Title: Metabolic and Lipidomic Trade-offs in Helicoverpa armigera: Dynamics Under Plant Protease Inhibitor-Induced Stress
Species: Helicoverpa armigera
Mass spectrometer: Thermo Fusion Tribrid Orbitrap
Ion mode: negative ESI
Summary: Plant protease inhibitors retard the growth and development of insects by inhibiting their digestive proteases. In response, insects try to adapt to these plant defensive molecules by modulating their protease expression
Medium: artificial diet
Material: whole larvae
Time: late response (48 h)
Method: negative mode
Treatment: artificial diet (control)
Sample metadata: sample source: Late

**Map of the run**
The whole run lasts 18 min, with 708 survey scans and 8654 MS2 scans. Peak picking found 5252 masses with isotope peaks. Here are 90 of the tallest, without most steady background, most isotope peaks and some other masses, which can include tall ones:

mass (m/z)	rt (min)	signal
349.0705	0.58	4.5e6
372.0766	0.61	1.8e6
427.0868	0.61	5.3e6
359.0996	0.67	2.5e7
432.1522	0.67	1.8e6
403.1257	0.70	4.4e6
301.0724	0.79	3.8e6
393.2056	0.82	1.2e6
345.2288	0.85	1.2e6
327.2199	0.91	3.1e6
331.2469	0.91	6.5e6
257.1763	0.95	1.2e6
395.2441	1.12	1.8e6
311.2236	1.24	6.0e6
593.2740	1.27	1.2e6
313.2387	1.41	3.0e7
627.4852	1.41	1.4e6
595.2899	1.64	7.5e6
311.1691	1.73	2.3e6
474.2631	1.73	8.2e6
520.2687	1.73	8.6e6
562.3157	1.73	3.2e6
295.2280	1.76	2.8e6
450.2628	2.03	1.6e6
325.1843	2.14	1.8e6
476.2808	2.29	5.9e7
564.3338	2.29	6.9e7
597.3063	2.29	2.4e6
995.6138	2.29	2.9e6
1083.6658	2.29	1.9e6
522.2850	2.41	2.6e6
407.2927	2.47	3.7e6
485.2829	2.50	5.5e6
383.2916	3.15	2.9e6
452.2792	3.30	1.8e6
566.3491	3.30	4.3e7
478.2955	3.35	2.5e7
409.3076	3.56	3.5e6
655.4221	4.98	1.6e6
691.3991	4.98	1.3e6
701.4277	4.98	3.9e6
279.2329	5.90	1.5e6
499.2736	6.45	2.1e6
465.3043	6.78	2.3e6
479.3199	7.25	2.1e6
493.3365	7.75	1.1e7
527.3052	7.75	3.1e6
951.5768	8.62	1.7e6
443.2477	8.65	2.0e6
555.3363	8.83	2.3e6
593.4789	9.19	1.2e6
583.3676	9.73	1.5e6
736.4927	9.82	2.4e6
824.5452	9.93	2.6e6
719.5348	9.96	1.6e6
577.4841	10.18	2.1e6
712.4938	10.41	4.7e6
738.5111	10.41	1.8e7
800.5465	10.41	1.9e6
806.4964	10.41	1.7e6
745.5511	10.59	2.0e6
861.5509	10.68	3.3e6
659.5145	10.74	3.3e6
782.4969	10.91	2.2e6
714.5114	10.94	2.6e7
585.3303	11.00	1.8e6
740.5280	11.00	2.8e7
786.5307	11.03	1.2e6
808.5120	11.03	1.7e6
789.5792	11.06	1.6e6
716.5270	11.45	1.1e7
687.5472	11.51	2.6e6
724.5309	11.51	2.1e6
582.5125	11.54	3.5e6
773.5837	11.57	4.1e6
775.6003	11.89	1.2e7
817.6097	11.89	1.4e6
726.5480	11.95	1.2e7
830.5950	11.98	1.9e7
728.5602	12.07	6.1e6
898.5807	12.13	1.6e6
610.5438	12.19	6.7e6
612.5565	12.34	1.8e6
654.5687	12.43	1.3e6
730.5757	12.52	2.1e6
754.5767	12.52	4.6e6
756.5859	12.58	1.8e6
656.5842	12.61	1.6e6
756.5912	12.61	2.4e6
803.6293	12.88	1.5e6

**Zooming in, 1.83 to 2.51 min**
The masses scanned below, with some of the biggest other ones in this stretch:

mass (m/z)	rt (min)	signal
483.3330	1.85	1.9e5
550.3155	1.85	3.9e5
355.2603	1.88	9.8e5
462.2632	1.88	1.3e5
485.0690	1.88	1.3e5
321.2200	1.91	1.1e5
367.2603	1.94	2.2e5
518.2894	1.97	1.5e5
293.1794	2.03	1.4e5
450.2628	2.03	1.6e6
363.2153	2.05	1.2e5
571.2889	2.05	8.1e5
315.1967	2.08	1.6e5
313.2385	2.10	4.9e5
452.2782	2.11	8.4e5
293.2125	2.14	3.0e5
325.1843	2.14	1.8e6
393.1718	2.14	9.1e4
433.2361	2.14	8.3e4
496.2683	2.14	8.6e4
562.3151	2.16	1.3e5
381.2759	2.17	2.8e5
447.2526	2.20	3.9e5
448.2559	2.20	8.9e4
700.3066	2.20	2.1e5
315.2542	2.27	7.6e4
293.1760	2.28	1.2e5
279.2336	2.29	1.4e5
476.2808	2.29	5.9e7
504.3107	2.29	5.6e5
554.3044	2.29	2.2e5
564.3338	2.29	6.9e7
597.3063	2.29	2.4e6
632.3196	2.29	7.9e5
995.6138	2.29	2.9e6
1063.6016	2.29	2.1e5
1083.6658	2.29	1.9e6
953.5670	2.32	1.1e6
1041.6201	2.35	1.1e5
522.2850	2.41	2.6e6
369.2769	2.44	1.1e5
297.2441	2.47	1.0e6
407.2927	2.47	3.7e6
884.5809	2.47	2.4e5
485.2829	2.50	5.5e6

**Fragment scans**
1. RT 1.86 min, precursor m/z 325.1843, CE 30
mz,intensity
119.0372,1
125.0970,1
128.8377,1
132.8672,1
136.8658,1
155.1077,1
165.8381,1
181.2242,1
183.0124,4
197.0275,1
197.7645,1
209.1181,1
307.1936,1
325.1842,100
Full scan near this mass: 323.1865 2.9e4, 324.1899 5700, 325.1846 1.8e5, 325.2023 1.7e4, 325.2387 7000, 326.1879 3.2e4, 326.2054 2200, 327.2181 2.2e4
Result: [M-H]- of C18H30O3S; a weak lead is Dodecylbenzenesulfonic acid, CCCCCCCCCCCCc1ccc(S(=O)(=O)O)cc1 or something close to it. Class: Benzene and substituted derivatives.
Possible structures for C18H30O3S [M-H]- (probability):
  Dodecylbenzenesulfonic acid, CCCCCCCCCCCCc1ccc(S(=O)(=O)O)cc1 (0.39)
  4-dodecan-3-ylbenzenesulfonic acid, CCCCCCCCCC(CC)c1ccc(S(=O)(=O)O)cc1 (0.09)
  2-dodecylbenzenesulfonic acid, CCCCCCCCCCCCc1ccccc1S(=O)(=O)O (0.07)
  not listed (0.45)
Fragment ions:
  125.0970: C8H13O-
  155.1077: C9H15O2-
  183.0124: C8H7O3S-
  197.0275: C9H9O3S-
  209.1181: C12H17O3-
  325.1842: C18H29O3S- precursor

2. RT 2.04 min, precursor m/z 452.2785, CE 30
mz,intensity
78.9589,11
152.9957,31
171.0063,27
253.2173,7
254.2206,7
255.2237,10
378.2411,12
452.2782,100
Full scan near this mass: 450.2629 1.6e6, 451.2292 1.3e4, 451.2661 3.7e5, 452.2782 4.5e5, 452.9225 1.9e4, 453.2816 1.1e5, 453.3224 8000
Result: The ion is C21H43NO7P-. Class: Glycerophospholipids.
Fragment ions:
  78.9589: O3P-
  152.9957: C3H6O5P-
  171.0063: C3H8O6P-
  253.2173: C16H29O2-
  378.2411: C18H37NO5P- (C3H6O2 lost)
  452.2782: C21H43NO7P- precursor

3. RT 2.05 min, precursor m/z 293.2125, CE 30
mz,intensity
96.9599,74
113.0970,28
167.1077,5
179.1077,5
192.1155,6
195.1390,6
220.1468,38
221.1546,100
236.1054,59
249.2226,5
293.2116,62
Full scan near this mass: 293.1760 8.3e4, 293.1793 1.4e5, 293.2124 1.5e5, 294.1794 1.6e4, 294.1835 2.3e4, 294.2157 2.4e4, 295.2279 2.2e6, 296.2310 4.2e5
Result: Ion C18H29O3-, likely [M-H]- of C18H30O3; structure open.
Fragment ions:
  113.0970: C7H13O-
  167.1077: C10H15O2-
  179.1077: C11H15O2-
  195.1390: C12H19O2- (C6H10O lost)
  220.1468: C14H20O2-•
  221.1546: C14H21O2- (C4H8O lost)
  249.2226: C17H29O- (CO2 lost)
  293.2116: C18H29O3- precursor

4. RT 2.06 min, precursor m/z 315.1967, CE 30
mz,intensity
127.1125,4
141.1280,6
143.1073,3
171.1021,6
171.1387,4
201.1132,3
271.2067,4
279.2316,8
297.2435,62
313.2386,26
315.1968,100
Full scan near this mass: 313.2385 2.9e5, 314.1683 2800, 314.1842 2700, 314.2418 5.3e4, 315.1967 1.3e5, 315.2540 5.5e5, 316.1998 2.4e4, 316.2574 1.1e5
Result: Ion formula probably C18H28NaO3-. Another ion of the same compound would help confirm this. The spectrum may be mixed.

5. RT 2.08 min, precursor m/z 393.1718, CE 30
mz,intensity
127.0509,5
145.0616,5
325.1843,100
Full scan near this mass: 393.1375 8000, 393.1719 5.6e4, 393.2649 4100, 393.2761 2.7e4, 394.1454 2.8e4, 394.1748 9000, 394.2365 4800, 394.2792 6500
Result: This mass peaks at the same time as that of scan 1, and together they fit one molecule, C18H30O3S, as [M-H]- there and [M-H+HCOONa]- here. So this ion is probably C19H30NaO5S-.
Fragment ions:
  325.1843: C18H29O3S- (CHNaO2 lost)

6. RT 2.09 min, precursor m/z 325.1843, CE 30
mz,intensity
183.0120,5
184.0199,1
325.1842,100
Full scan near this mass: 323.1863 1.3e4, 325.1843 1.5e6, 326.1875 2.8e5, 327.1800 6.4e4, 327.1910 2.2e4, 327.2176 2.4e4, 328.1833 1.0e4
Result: Ion C18H29O3S-, likely [M-H]- of C18H30O3S; structure open. Class: Benzene and substituted derivatives.
Possible structures for C18H30O3S [M-H]- (probability):
  4-dodecan-3-ylbenzenesulfonic acid, CCCCCCCCCC(CC)c1ccc(S(=O)(=O)O)cc1 (0.17)
  4-dodecan-6-ylbenzenesulfonic acid, CCCCCCC(CCCCC)c1ccc(S(=O)(=O)O)cc1 (0.12)
  4-dodecan-2-ylbenzenesulfonic acid, CCCCCCCCCCC(C)c1ccc(S(=O)(=O)O)cc1 (0.06)
  Dodecylbenzenesulfonic acid, CCCCCCCCCCCCc1ccc(S(=O)(=O)O)cc1 (0.05)
  not listed (0.60)
Fragment ions:
  183.0120: C8H7O3S-
  184.0199: C8H8O3S-•
  325.1842: C18H29O3S- precursor

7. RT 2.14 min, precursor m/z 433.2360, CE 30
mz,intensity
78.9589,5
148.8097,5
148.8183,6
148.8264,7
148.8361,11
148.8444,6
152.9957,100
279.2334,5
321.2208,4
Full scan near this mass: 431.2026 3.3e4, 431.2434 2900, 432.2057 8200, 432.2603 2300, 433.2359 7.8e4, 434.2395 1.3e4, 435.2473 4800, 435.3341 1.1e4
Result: The ion is C21H38O7P-. Possibly formed in the source.
Fragment ions:
  78.9589: O3P-
  152.9957: C3H6O5P-
  279.2334: C18H31O2-
  321.2208: C16H34O4P-

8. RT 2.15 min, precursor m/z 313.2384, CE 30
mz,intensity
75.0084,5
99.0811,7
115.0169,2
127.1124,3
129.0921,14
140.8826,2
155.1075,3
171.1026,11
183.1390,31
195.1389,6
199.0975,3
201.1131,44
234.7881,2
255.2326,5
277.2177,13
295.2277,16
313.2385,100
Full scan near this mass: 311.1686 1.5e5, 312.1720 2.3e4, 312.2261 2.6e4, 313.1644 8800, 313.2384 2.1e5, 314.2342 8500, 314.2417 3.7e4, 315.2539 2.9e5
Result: Ion C18H33O4-, likely [M-H]- of C18H34O4; structure open. Class: Fatty Acyls.
Fragment ions:
  75.0084: C2H3O3-
  99.0811: C6H11O-
  127.1124: C8H15O-
  129.0921: C7H13O2-
  155.1075: C9H15O2-
  171.1026: C9H15O3-
  183.1390: C11H19O2-
  195.1389: C12H19O2-
  199.0975: C10H15O4-
  201.1131: C10H17O4-
  255.2326: C16H31O2- (C2H2O2 lost)
  277.2177: C18H29O2- (2 H2O lost)
  295.2277: C18H31O3- (H2O lost)
  313.2385: C18H33O4- precursor

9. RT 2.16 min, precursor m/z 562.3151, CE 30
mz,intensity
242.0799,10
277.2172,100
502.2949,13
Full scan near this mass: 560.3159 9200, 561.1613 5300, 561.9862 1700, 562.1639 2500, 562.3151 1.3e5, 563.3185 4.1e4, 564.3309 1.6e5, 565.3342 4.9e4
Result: LPC 18:3, C26H48NO7P, [M+HCOO]-; lysophosphatidylcholine by its class-specific fragments.
Fragment ions:
  242.0799: C7H17NO6P-
  277.2172: C18H29O2-
  502.2949: C25H45NO7P- (C2H4O2 lost)

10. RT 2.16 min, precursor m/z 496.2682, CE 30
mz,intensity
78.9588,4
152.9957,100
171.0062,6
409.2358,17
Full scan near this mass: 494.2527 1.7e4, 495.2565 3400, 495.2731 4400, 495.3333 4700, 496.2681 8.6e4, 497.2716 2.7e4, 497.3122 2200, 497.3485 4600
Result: The ion is C22H43NO9P-.
Fragment ions:
  78.9588: O3P-
  152.9957: C3H6O5P-
  171.0062: C3H8O6P-
  409.2358: C19H38O7P- (C3H5NO2 lost)

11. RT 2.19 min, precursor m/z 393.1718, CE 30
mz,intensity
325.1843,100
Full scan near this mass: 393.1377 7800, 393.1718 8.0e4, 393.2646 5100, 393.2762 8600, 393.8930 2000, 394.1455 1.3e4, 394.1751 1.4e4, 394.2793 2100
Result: This mass peaks at the same time as that of scan 1, and together they fit one molecule, C18H30O3S, as [M-H]- there and [M-H+HCOONa]- here. That would make the ion C19H30NaO5S-.
Fragment ions:
  325.1843: C18H29O3S- (CHNaO2 lost)

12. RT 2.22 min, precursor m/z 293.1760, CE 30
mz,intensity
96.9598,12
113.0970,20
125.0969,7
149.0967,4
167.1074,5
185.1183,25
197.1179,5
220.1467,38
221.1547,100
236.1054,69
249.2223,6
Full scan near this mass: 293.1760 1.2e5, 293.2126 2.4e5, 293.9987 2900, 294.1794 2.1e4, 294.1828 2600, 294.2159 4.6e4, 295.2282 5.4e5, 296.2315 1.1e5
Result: Ion C17H25O4-, likely [M-H]- of C17H26O4; structure open.
Possible structures for C17H26O4 [M-H]- (probability):
  CC(C)(C)C1=CC(O)(CCC(=O)O)C=C(C(C)(C)C)C1=O (0.29)
  (3,5-ditert-butyl-4-hydroxyphenyl) 3-hydroxypropanoate, CC(C)(C)c1cc(OC(=O)CCO)cc(C(C)(C)C)c1O (0.04)
  ethyl 2,5-ditert-butyl-3,4-dihydroxybenzoate, CCOC(=O)c1cc(C(C)(C)C)c(O)c(O)c1C(C)(C)C (0.04)
  not listed (0.63)
Fragment ions:
  113.0970: C7H13O-
  125.0969: C8H13O-
  149.0967: C10H13O-
  167.1074: C10H15O2-
  185.1183: C10H17O3-
  197.1179: C11H17O3- (C6H8O lost)
  220.1467: C14H20O2-•
  221.1547: C14H21O2- (C3H4O2 lost)
  236.1054: C13H16O4-•

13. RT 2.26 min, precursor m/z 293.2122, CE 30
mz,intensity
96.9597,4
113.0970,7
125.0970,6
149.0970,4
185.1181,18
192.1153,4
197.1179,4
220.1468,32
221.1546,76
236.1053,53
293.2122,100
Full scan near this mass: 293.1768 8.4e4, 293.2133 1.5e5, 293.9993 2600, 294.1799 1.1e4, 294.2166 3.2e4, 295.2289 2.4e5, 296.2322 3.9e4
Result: Ion C18H29O3-, likely [M-H]- of C18H30O3; structure open. Class: Fatty Acyls.
Fragment ions:
  113.0970: C7H13O-
  125.0970: C8H13O-
  149.0970: C10H13O-
  185.1181: C10H17O3-
  197.1179: C11H17O3- (C7H12 lost)
  220.1468: C14H20O2-•
  221.1546: C14H21O2- (C4H8O lost)
  293.2122: C18H29O3- precursor

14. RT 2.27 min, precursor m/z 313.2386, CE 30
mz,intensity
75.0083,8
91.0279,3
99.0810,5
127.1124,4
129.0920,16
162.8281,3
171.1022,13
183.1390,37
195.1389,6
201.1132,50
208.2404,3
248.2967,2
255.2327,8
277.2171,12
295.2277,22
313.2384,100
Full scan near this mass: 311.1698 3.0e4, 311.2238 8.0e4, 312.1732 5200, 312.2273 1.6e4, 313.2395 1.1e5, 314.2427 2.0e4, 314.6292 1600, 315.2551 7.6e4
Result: Ion C18H33O4-, likely [M-H]- of C18H34O4; structure open. Class: Fatty Acyls.
Fragment ions:
  75.0083: C2H3O3-
  99.0810: C6H11O-
  127.1124: C8H15O-
  129.0920: C7H13O2-
  171.1022: C9H15O3-
  183.1390: C11H19O2-
  195.1389: C12H19O2-
  201.1132: C10H17O4-
  255.2327: C16H31O2- (C2H2O2 lost)
  277.2171: C18H29O2- (2 H2O lost)
  295.2277: C18H31O3- (H2O lost)
  313.2384: C18H33O4- precursor

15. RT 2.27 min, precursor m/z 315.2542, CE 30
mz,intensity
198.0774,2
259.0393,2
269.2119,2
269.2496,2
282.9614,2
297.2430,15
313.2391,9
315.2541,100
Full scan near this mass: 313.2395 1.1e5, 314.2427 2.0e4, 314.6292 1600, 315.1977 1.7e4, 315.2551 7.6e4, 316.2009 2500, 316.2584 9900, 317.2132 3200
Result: The ion is C18H35O4-. Class: Fatty Acyls.
Fragment ions:
  269.2119: C16H29O3- (C2H6O lost)
  269.2496: C17H33O2- (CH2O2 lost)
  297.2430: C18H33O3- (H2O lost)
  315.2541: C18H35O4- precursor

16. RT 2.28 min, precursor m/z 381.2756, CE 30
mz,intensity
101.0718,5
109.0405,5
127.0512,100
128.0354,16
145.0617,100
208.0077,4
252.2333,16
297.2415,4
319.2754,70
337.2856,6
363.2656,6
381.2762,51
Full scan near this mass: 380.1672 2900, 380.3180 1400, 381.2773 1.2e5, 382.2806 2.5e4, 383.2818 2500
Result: Tentatively the lipid FA 16:1 amide of glutamine (C21H38N2O4, [M-H]-).
Fragment ions:
  101.0718: C4H9N2O-
  109.0405: C5H5N2O-
  127.0512: C5H7N2O2-
  128.0354: C5H6NO3-
  145.0617: C5H9N2O3-
  252.2333: C16H30NO-
  319.2754: C20H35N2O- (CH2O3 lost)
  337.2856: C20H37N2O2- (CO2 lost)
  363.2656: C21H35N2O3- (H2O lost)
  381.2762: C21H37N2O4- precursor

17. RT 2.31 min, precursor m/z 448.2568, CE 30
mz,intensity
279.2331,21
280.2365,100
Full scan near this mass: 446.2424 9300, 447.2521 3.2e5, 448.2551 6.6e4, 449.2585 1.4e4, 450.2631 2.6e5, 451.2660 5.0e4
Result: Ion formula probably C22H40O7P-. What was isolated is the M+1 isotope of that ion.

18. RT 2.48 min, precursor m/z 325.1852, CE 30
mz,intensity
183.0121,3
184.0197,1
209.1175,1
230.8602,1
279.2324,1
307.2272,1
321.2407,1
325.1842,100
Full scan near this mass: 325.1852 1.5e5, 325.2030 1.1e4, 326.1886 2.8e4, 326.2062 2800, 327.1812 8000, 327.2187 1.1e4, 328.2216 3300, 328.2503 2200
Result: Ion C18H29O3S-, likely [M-H]- of C18H30O3S; structure open. Class: Benzene and substituted derivatives.
Possible structures for C18H30O3S [M-H]- (probability):
  4-dodecan-3-ylbenzenesulfonic acid, CCCCCCCCCC(CC)c1ccc(S(=O)(=O)O)cc1 (0.18)
  4-dodecan-2-ylbenzenesulfonic acid, CCCCCCCCCCC(C)c1ccc(S(=O)(=O)O)cc1 (0.07)
  Dodecylbenzenesulfonic acid, CCCCCCCCCCCCc1ccc(S(=O)(=O)O)cc1 (0.06)
  not listed (0.69)
Fragment ions:
  183.0121: C8H7O3S-
  184.0197: C8H8O3S-•
  209.1175: C12H17O3-
  325.1842: C18H29O3S- precursor

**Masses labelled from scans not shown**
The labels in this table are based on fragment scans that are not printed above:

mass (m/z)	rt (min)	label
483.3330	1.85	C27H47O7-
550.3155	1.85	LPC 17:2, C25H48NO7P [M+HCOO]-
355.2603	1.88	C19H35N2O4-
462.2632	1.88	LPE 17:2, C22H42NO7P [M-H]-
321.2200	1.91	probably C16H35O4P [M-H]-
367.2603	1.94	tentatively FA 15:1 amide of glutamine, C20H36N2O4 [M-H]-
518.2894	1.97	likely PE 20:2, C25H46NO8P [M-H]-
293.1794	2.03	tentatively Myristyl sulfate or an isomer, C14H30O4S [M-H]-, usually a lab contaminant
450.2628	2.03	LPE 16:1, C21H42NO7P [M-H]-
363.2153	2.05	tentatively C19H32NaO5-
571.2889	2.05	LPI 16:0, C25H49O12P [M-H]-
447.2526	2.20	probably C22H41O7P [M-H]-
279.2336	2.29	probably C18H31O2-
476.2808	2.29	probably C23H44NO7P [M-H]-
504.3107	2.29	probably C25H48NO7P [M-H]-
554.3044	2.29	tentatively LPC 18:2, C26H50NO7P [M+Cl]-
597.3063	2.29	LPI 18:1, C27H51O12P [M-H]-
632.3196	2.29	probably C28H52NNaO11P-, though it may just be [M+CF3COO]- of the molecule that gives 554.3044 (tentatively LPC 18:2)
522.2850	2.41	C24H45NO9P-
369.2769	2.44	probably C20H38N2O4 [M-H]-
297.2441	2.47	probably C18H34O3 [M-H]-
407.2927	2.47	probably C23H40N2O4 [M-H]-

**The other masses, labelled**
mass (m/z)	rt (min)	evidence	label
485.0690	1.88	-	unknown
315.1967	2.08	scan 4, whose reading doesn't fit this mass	unknown
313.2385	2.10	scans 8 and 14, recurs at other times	probably C18H34O4 [M-H]- (perhaps background, or a peak's tail)
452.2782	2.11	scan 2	C21H43NO7P-
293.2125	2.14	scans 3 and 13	probably C18H30O3 [M-H]-
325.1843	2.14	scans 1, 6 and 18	tentatively Dodecylbenzenesulfonic acid or an isomer, C18H30O3S [M-H]-, usually a lab contaminant
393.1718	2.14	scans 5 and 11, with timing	probably [M-H+HCOONa]- of the molecule that gives 325.1843 (tentatively Dodecylbenzenesulfonic acid or an isomer), usually a lab contaminant
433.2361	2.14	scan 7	C21H38O7P-
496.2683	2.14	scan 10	C22H43NO9P-
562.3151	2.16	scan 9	LPC 18:3, C26H48NO7P [M+HCOO]-
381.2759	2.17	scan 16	tentatively FA 16:1 amide of glutamine, C21H38N2O4 [M-H]-
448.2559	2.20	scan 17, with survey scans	probably an isotope peak of 447.2526
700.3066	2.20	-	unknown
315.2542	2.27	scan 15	C18H35O4-
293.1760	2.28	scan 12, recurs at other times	probably C17H26O4 [M-H]- (perhaps background, or a peak's tail)
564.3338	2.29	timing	probably [M+HCOO]- of the molecule that gives 554.3044 (tentatively LPC 18:2)
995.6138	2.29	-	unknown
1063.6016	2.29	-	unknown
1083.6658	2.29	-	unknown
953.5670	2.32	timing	probably [2M-H]- of the molecule that gives 476.2808 (C23H44NO7P)
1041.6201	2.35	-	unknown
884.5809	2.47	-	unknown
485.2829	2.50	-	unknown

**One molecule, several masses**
- At 2.14 min, 2 masses probably come from one molecule, tentatively Dodecylbenzenesulfonic acid or an isomer (C18H30O3S), usually a lab contaminant: 325.1843 [M-H]- and 393.1718 [M-H+HCOONa]-.
- At 2.29 min, 2 masses probably come from one molecule, tentatively LPC 18:2 (C26H50NO7P): 554.3044 [M+Cl]- and 564.3338 [M+HCOO]-.
- At 2.29 min, 2 masses probably come from one molecule, C23H44NO7P: 476.2808 [M-H]- and 953.5670 [2M-H]-.